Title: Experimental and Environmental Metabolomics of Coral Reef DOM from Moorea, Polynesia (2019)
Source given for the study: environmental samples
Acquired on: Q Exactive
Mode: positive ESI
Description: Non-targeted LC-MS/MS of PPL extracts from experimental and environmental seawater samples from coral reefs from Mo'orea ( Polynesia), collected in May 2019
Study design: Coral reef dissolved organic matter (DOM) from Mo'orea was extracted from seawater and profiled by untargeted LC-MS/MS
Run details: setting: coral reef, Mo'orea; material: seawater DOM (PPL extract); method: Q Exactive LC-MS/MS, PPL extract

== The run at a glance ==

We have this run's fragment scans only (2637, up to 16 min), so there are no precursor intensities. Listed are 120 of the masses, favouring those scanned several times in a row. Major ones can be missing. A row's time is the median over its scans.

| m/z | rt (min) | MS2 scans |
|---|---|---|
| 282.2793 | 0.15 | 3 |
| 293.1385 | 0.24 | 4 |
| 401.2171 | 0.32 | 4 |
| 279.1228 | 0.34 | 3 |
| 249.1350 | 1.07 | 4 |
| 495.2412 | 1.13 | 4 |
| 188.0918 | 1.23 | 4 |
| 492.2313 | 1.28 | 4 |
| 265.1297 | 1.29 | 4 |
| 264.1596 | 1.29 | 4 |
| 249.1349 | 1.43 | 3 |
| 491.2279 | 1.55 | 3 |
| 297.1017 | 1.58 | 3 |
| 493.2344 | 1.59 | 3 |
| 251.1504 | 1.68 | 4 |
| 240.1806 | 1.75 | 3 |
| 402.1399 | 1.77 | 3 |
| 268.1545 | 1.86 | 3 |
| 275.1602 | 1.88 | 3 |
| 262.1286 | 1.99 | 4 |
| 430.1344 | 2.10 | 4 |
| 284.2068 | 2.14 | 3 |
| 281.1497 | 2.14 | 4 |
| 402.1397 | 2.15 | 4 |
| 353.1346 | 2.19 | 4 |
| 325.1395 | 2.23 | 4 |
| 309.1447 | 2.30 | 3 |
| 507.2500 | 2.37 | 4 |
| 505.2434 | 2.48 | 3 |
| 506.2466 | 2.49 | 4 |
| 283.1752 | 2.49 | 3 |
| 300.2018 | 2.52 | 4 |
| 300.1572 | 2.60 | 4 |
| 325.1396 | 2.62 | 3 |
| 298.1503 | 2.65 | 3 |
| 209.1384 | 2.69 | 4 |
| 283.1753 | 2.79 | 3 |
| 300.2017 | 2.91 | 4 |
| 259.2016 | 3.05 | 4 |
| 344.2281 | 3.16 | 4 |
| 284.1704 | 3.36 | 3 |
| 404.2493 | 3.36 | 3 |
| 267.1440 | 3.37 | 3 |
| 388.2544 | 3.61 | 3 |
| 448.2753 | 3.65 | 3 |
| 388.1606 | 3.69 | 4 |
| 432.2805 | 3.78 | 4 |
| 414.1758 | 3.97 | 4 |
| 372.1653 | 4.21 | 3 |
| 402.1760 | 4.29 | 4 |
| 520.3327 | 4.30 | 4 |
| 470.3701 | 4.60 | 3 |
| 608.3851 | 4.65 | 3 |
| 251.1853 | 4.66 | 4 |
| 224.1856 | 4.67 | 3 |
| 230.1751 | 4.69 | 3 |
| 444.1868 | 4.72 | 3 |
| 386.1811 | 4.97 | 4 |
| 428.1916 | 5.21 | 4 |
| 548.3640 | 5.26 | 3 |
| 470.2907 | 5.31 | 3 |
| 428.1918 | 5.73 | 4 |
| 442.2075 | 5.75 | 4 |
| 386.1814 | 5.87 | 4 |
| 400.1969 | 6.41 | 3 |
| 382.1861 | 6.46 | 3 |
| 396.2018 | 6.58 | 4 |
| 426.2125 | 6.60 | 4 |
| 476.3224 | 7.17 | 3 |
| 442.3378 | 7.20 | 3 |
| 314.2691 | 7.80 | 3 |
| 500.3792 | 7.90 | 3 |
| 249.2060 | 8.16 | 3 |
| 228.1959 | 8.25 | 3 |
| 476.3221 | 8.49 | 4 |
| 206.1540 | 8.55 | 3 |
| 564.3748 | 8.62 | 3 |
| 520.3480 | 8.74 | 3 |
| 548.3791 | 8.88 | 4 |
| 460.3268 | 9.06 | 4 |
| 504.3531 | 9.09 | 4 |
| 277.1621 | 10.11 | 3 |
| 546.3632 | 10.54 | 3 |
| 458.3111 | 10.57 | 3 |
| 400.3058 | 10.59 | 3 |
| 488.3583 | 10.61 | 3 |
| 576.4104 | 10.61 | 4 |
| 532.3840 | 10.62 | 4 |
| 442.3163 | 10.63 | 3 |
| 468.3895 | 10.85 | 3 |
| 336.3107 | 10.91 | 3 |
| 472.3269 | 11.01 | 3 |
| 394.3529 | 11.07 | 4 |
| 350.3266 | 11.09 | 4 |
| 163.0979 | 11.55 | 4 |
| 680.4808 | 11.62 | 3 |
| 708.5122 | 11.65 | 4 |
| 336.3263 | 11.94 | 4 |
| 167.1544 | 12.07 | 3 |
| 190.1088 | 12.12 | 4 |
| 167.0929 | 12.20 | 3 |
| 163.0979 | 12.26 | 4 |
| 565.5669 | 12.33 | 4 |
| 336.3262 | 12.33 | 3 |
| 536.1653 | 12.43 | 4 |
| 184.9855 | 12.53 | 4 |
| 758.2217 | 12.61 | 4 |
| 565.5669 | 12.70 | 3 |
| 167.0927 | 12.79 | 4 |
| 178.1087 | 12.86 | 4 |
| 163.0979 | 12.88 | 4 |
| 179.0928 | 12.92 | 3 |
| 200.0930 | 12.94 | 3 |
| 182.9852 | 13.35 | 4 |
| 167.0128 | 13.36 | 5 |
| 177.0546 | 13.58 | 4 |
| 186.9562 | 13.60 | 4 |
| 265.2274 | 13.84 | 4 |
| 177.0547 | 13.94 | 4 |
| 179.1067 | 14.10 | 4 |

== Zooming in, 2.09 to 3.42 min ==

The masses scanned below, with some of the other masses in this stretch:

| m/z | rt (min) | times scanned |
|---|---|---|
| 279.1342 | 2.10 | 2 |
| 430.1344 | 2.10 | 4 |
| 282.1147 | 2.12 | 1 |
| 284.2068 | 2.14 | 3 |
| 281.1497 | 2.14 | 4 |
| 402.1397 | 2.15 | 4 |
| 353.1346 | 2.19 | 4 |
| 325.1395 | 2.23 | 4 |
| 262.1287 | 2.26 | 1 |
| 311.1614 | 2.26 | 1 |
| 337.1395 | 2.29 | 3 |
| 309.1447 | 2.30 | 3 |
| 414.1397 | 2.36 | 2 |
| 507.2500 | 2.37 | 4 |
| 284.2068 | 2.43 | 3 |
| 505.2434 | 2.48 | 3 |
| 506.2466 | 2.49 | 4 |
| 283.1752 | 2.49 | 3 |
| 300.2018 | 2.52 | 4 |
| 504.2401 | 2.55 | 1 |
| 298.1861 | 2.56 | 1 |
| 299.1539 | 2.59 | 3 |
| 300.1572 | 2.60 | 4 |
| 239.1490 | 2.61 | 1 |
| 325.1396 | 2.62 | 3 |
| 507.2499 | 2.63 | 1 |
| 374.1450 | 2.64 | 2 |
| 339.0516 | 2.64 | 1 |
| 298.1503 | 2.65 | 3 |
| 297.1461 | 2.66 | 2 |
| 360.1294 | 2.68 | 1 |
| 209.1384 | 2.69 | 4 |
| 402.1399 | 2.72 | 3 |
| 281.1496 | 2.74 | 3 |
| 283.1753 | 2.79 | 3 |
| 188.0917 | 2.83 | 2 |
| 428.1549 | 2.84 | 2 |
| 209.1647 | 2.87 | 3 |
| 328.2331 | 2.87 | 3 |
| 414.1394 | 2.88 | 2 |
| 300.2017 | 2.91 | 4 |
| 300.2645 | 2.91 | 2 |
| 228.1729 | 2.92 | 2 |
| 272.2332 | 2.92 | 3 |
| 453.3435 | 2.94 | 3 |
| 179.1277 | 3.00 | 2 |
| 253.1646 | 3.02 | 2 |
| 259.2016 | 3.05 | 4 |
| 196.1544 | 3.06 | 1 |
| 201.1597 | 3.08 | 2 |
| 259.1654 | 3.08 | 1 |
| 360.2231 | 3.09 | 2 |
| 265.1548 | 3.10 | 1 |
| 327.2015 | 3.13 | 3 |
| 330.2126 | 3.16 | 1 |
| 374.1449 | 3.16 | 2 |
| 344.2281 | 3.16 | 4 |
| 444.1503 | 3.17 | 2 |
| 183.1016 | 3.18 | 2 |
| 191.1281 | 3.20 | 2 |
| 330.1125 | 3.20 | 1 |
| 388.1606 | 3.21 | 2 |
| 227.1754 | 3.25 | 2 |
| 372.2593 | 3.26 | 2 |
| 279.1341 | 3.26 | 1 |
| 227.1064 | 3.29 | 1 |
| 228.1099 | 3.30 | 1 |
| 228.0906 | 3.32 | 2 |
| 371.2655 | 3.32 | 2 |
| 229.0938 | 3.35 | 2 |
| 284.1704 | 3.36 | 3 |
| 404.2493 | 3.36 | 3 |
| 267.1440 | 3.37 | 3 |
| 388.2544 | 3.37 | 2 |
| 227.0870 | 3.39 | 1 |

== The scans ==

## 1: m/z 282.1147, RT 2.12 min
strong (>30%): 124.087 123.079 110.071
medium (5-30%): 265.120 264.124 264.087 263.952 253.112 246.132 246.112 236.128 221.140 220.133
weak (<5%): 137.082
No formula scored well. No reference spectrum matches.

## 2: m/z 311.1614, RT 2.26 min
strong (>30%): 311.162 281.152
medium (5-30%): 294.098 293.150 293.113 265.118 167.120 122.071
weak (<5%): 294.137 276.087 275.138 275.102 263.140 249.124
Likely calcium adduct ion: CaC12H28N2O3Na+.

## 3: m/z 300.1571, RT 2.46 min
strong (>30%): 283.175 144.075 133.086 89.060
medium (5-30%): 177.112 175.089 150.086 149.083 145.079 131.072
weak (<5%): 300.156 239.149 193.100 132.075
Ion formula C16H23NNaO3+; adduct and structure open. Another ion of the same compound would help confirm this.

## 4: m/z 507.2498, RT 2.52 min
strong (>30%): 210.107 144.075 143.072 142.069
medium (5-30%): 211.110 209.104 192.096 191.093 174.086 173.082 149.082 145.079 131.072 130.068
Low-mass fragments fit 173.082 C9H9N4+, 149.082 C7H9N4+. No formula scored well. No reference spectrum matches.

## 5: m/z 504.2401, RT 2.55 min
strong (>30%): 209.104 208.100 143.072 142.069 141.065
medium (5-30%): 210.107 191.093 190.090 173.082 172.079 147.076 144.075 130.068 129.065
Low-mass fragments fit 173.082 C9H9N4+. No formula scored well. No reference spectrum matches.

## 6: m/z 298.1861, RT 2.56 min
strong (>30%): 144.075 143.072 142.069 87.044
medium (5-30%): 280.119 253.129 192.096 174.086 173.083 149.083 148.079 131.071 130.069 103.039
Ion formula C12H28NO7+; adduct and structure open. A better scan would help confirm this.

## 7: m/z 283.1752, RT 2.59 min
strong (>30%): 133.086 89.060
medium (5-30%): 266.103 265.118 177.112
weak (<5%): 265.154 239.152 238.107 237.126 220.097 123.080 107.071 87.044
[M+H]+ of C12H26O7, probably Hexaethylene glycol, OCCOCCOCCOCCOCCOCCO. Class: Organooxygen compounds.
Fragment ions:
89.060: C4H9O2+ from *CCOCCO
133.086: C6H13O3+ from *CCOCCOCCO
177.112: C8H17O4+ from *CCOCCOCCOCCO
Chance of each structure for C12H26O7 [M+H]+:
Hexaethylene glycol, OCCOCCOCCOCCOCCOCCO: 83%
other: 17%

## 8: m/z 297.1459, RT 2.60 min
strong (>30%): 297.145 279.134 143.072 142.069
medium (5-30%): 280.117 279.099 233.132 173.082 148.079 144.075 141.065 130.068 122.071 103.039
Ion formula C14H21N2O5+; adduct and structure open. A better scan would help confirm this.

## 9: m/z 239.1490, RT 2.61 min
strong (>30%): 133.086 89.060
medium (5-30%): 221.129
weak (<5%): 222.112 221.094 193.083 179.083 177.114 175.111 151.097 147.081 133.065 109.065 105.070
[M+H]+ of C10H22O6, probably pentaethylene glycol, OCCOCCOCCOCCOCCO.
Fragment ions:
89.060: C4H9O2+ from *CCOCCO
133.086: C6H13O3+ from *CCOCCOCCO
Chance of each structure for C10H22O6 [M+H]+:
pentaethylene glycol, OCCOCCOCCOCCOCCO: 75%
other: 25%

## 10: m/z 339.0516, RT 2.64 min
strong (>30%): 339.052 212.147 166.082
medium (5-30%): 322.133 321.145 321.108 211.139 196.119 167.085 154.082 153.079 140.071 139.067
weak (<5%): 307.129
No formula scored well. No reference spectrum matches.

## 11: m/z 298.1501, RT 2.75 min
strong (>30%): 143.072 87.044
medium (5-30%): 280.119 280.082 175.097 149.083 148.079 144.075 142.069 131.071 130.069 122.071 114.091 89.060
Low-mass fragments fit 149.083 C7H9N4+, 122.071 C6H8N3+, 114.091 C6H12NO+, 89.060 C4H9O2+, 87.044 C4H7O2+. No formula scored well. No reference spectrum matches.

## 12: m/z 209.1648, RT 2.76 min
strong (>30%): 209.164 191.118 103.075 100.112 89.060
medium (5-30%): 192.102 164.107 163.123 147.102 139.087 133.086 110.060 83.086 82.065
Ion formula C12H21N2O+; adduct and structure open. A better scan would help confirm this.

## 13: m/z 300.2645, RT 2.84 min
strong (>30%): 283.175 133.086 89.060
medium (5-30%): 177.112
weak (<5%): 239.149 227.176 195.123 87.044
Low-mass fragments fit 89.060 C4H9O2+. Possible markers: 89.060 (polyethylene glycol unit). No formula scored well. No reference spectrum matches.

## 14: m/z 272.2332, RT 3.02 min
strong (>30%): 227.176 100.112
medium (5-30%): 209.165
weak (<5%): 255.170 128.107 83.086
Best ion formula, uncertain: C14H30N3O2+. A better scan would help confirm this.
Fragment ions:
100.112: C6H14N+ (loss of C8H16N2O2)
209.165: C12H21N2O+
227.176: C12H23N2O2+ (loss of C2H7N)

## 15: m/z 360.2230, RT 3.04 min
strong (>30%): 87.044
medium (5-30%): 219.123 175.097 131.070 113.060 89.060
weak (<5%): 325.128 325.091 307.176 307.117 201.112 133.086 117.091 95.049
Best ion formula, uncertain: C14H34NO9+. Another ion of the same compound would help confirm this.
Fragment ions:
87.044: C4H7O2+
89.060: C4H9O2+
113.060: C6H9O2+
131.070: C6H11O3+
175.097: C8H15O4+
307.176: C14H27O7+ (loss of 2 H2O + NH3)

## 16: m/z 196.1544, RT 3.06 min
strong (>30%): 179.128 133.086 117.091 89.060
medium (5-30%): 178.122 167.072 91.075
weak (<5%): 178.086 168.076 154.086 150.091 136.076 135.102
[M+NH4]+ of C8H18O4, probably 2-[2-(2-Ethoxyethoxy)ethoxy]ethanol, CCOCCOCCOCCO.
Fragment ions:
89.060: C4H9O2+
91.075: C4H11O2+ (loss of C4H11NO2)
117.091: C6H13O2+ from *CCOCCOCC
133.086: C6H13O3+
179.128: C8H19O4+ (loss of NH3)
Chance of each structure for C8H18O4 [M+NH4]+:
2-[2-(2-Ethoxyethoxy)ethoxy]ethanol, CCOCCOCCOCCO: 74%
other: 26%

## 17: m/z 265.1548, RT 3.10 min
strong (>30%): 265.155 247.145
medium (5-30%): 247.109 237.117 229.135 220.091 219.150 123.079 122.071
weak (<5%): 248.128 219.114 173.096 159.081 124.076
Best ion formula, uncertain: C14H21N2O3+.
Fragment ions:
219.150: C13H19N2O+ (loss of CH2O2)
247.145: C14H19N2O2+ (loss of H2O)
248.128: C14H18NO3+ (loss of NH3)
265.155: precursor

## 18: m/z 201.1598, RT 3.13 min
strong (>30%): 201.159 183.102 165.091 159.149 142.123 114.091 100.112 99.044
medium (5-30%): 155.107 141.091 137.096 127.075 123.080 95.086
Ion formula C10H21N2O2+; adduct and structure open. A better scan would help confirm this.
Fragment ions:
95.086: C7H11+ (loss of C3H10N2O2)
99.044: C5H7O2+ (loss of C5H14N2)
100.112: C6H14N+ (loss of C4H7NO2)
114.091: C6H12NO+ (loss of C4H9NO)
123.080: C8H11O+
127.075: C7H11O2+ (loss of C3H10N2)
137.096: C9H13O+
141.091: C8H13O2+ (loss of C2H8N2)
142.123: C8H16NO+ (loss of C2H5NO)
155.107: C9H15O2+ (loss of CH6N2)
159.149: C8H19N2O+ (loss of C2H2O)
201.159: precursor

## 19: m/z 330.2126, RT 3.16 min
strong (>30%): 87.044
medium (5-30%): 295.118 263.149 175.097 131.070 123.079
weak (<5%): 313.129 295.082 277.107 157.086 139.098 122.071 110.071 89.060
Likely formula C13H28O8 ([M+NH4]+, ion C13H32NO8+). A better scan would help confirm this.
Fragment ions:
87.044: C4H7O2+
89.060: C4H9O2+
131.070: C6H11O3+
175.097: C8H15O4+
263.149: C12H23O6+

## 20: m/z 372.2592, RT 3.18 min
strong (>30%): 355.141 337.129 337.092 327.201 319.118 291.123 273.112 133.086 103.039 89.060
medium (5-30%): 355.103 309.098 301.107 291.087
Likely formula C16H34O8 ([M+NH4]+, ion C16H38NO8+). Some main peaks are unassigned, so the spectrum may be mixed.

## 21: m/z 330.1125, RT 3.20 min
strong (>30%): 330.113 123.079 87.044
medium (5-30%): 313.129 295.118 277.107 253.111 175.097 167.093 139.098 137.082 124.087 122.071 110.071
Low-mass fragments fit 139.098 C6H11N4+, 137.082 C6H9N4+, 124.087 C6H10N3+, 122.071 C6H8N3+, 110.071 C5H8N3+, 87.044 C4H7O2+. Possible markers: 110.071 (histidine immonium). No formula scored well. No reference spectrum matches.

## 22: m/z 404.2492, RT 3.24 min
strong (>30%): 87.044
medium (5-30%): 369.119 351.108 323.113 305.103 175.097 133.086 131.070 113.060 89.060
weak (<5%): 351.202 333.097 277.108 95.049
Best ion formula, uncertain: C16H38NO10+. Another ion of the same compound would help confirm this.
Fragment ions:
87.044: C4H7O2+
89.060: C4H9O2+
95.049: C6H7O+
113.060: C6H9O2+
131.070: C6H11O3+
133.086: C6H13O3+
175.097: C8H15O4+
351.202: C16H31O8+ (loss of 2 H2O + NH3)

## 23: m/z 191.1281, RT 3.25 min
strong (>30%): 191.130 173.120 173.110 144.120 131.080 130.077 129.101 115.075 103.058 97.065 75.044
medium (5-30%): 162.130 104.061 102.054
Low-mass fragments fit 115.075 C6H11O2+, 75.044 C3H7O2+. No formula scored well. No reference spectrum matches.

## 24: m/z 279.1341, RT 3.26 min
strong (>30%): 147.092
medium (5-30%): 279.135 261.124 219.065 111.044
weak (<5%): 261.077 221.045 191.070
Tentatively alpha-ribazole, Cc1cc2ncn(C3OC(CO)C(O)C3O)c2cc1C (C14H18N2O4, [M+H]+).
Fragment ions:
111.044: C6H7O2+ (loss of C8H12N2O2)
147.092: C9H11N2+ (loss of C5H8O4)
219.065: C12H11O4+ (loss of C2H8N2)
261.124: C14H17N2O3+ (loss of H2O)
279.135: precursor
Chance of each structure for C14H18N2O4 [M+H]+:
alpha-ribazole, Cc1cc2ncn(C3OC(CO)C(O)C3O)c2cc1C: 68%
other: 32%

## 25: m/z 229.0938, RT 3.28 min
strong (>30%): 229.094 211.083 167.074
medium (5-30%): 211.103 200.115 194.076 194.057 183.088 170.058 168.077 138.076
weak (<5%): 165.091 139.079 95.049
Neutral losses: H2O to 211.083, H2O + NH3 to 194.057. No formula scored well. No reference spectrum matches.

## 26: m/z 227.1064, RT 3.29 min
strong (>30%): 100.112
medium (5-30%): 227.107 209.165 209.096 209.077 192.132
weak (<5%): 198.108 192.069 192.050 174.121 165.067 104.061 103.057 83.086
Low-mass fragments fit 100.112 C6H14N+. Formula candidates: C7H19N2O4S+, score 0.34. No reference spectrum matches.

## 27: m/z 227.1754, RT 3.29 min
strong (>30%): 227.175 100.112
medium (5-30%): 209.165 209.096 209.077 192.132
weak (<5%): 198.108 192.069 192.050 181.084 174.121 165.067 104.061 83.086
Likely formula C12H22N2O2 ([M+H]+, ion C12H23N2O2+). A better scan would help confirm this.
Fragment ions:
100.112: C6H14N+ (loss of C6H9NO2)
209.165: C12H21N2O+ (loss of H2O)
227.175: precursor

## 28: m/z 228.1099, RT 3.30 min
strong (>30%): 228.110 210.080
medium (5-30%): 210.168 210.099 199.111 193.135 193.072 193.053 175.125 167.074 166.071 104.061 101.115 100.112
Neutral losses: H2O to 210.099, H2O + NH3 to 193.072. No formula scored well. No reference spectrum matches.

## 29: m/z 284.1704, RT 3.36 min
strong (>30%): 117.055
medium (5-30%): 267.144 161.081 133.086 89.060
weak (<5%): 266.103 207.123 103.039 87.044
Tentatively COC(=O)COCCOCCOCCOCCO (C11H22O7, [M+NH4]+). Class: Carboxylic acids and derivatives.
Fragment ions:
89.060: C4H9O2+ (loss of C7H17NO5)
117.055: C5H9O3+
133.086: C6H13O3+ (loss of C5H13NO4)
267.144: C11H23O7+ (loss of NH3)
Chance of each structure for C11H22O7 [M+NH4]+:
COC(=O)COCCOCCOCCOCCO: 69%
other: 31%

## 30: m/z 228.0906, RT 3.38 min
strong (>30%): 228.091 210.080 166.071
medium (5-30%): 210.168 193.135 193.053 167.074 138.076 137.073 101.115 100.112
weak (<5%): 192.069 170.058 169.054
Neutral losses: H2O to 210.080, H2O + NH3 to 193.053. Formula candidates: C7H18NO5S+, score 0.50. The first would be C7H17NO5S as [M+H]+. Under C7H18NO5S+: assigned product ions: 210.080 C7H16NO4S+, 193.053 C7H13O4S+, 192.069 C7H14NO3S+, 166.071 C5H12NO5+, 138.076 C4H12NO4+, 100.112 C6H14N+. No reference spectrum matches.

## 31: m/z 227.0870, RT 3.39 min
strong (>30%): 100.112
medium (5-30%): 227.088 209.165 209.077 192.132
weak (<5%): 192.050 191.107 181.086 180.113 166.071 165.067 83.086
Neutral losses: H2O to 209.077. Formula candidates: C6H15N2O7+, score 0.68. Under C6H15N2O7+: fragments: 209.077 C6H13N2O6+, 192.050 C6H10NO6+. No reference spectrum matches.

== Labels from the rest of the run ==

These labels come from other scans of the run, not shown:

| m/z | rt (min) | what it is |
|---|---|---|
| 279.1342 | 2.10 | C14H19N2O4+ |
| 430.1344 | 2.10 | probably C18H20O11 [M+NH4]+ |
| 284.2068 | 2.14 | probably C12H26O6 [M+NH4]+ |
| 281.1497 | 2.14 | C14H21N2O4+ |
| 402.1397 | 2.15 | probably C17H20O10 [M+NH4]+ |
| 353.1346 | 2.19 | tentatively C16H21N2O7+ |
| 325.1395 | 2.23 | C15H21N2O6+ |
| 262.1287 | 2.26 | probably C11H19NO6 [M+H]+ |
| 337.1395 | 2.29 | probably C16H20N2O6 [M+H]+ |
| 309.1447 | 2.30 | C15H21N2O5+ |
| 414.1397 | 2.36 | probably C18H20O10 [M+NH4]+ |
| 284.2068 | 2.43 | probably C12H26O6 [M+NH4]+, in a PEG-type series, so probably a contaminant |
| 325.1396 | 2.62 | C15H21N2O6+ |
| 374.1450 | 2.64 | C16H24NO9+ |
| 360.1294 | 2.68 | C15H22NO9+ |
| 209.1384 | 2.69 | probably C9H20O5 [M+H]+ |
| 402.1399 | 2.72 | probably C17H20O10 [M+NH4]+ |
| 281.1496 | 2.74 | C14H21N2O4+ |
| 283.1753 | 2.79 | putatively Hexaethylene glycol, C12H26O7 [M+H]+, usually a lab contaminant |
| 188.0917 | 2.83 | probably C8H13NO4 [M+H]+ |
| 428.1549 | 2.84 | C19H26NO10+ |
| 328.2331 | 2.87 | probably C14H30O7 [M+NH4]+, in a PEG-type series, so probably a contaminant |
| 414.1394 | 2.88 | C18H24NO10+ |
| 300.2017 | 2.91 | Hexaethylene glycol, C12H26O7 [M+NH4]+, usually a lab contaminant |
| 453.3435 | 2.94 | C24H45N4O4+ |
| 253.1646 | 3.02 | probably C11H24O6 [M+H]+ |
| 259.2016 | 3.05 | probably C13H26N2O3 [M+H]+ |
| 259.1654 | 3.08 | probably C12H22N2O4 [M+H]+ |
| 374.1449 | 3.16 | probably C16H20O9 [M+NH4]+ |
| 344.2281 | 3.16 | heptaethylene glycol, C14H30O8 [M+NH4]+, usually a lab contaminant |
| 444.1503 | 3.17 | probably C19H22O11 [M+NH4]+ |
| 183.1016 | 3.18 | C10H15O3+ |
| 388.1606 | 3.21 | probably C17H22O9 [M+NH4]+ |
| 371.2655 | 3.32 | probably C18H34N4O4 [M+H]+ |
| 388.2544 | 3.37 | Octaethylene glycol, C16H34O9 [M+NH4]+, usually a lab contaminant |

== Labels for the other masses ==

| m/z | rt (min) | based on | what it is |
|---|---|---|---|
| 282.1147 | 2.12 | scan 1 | unknown |
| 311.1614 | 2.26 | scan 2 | probably a calcium adduct ion |
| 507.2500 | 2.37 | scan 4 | unknown |
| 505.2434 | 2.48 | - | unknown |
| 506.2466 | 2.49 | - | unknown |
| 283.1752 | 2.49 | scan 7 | likely Hexaethylene glycol, C12H26O7 [M+H]+, usually a lab contaminant |
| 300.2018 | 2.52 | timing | probably [M+NH4]+ of the molecule that gives 283.1752 (likely Hexaethylene glycol), usually a lab contaminant |
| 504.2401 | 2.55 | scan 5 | unknown |
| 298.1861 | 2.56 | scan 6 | probably C12H28NO7+ |
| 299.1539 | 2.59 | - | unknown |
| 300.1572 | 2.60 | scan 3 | probably C16H23NNaO3+ |
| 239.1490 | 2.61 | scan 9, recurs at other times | likely pentaethylene glycol, C10H22O6 [M+H]+, usually a lab contaminant (perhaps background, or a peak's tail) |
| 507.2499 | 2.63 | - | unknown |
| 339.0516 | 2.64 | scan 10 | unknown |
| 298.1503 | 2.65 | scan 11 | unknown |
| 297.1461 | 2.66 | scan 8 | probably C14H21N2O5+ |
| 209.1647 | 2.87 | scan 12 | probably C12H21N2O+ |
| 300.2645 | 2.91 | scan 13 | unknown |
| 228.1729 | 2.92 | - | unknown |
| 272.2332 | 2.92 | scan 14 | tentatively C14H30N3O2+ |
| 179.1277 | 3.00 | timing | probably [M+H]+ of the molecule that gives 196.1544 (likely 2-[2-(2-Ethoxyethoxy)ethoxy]ethanol), usually a lab contaminant |
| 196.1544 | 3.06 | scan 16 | likely 2-[2-(2-Ethoxyethoxy)ethoxy]ethanol, C8H18O4 [M+NH4]+, usually a lab contaminant |
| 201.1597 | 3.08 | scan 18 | probably C10H21N2O2+ |
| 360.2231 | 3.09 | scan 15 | tentatively C14H34NO9+, in a PEG-type series, so probably a contaminant |
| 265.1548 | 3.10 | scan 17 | tentatively C14H21N2O3+ |
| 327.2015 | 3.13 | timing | probably [M+H]+ of the molecule that gives 344.2281 (heptaethylene glycol), usually a lab contaminant |
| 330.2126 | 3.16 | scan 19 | probably C13H28O8 [M+NH4]+ |
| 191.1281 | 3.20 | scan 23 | unknown |
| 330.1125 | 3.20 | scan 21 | unknown |
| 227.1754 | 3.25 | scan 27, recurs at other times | probably C12H22N2O2 [M+H]+ (perhaps background, or a peak's tail) |
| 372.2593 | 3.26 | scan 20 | probably C16H34O8 [M+NH4]+ (the spectrum may be mixed), in a PEG-type series, so probably a contaminant |
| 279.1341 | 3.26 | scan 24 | tentatively alpha-ribazole, C14H18N2O4 [M+H]+ |
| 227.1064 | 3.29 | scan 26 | unknown |
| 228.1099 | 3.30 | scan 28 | unknown |
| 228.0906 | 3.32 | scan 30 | unknown |
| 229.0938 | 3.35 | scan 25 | unknown |
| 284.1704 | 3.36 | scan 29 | tentatively COC(=O)COCCOCCOCCOCCO, C11H22O7 [M+NH4]+, usually a lab contaminant |
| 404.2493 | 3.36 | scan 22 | tentatively C16H38NO10+, in a PEG-type series, so probably a contaminant |
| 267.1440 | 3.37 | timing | probably [M+H]+ of the molecule that gives 284.1704 (tentatively COC(=O)COCCOCCOCCOCCO), usually a lab contaminant |
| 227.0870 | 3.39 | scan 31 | unknown |

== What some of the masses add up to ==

- At 2.49 min, 2 masses probably come from one molecule, likely Hexaethylene glycol (C12H26O7), usually a lab contaminant: 283.1752 [M+H]+ and 300.2018 [M+NH4]+.
- At 3.06 min, 2 masses probably come from one molecule, likely 2-[2-(2-Ethoxyethoxy)ethoxy]ethanol (C8H18O4), usually a lab contaminant: 196.1544 [M+NH4]+ and 179.1277 [M+H]+.
- At 3.16 min, 2 masses probably come from one molecule, heptaethylene glycol (C14H30O8), usually a lab contaminant: 344.2281 [M+NH4]+ and 327.2015 [M+H]+.
- At 3.36 min, 2 masses probably come from one molecule, tentatively COC(=O)COCCOCCOCCOCCO (C11H22O7), usually a lab contaminant: 284.1704 [M+NH4]+ and 267.1440 [M+H]+.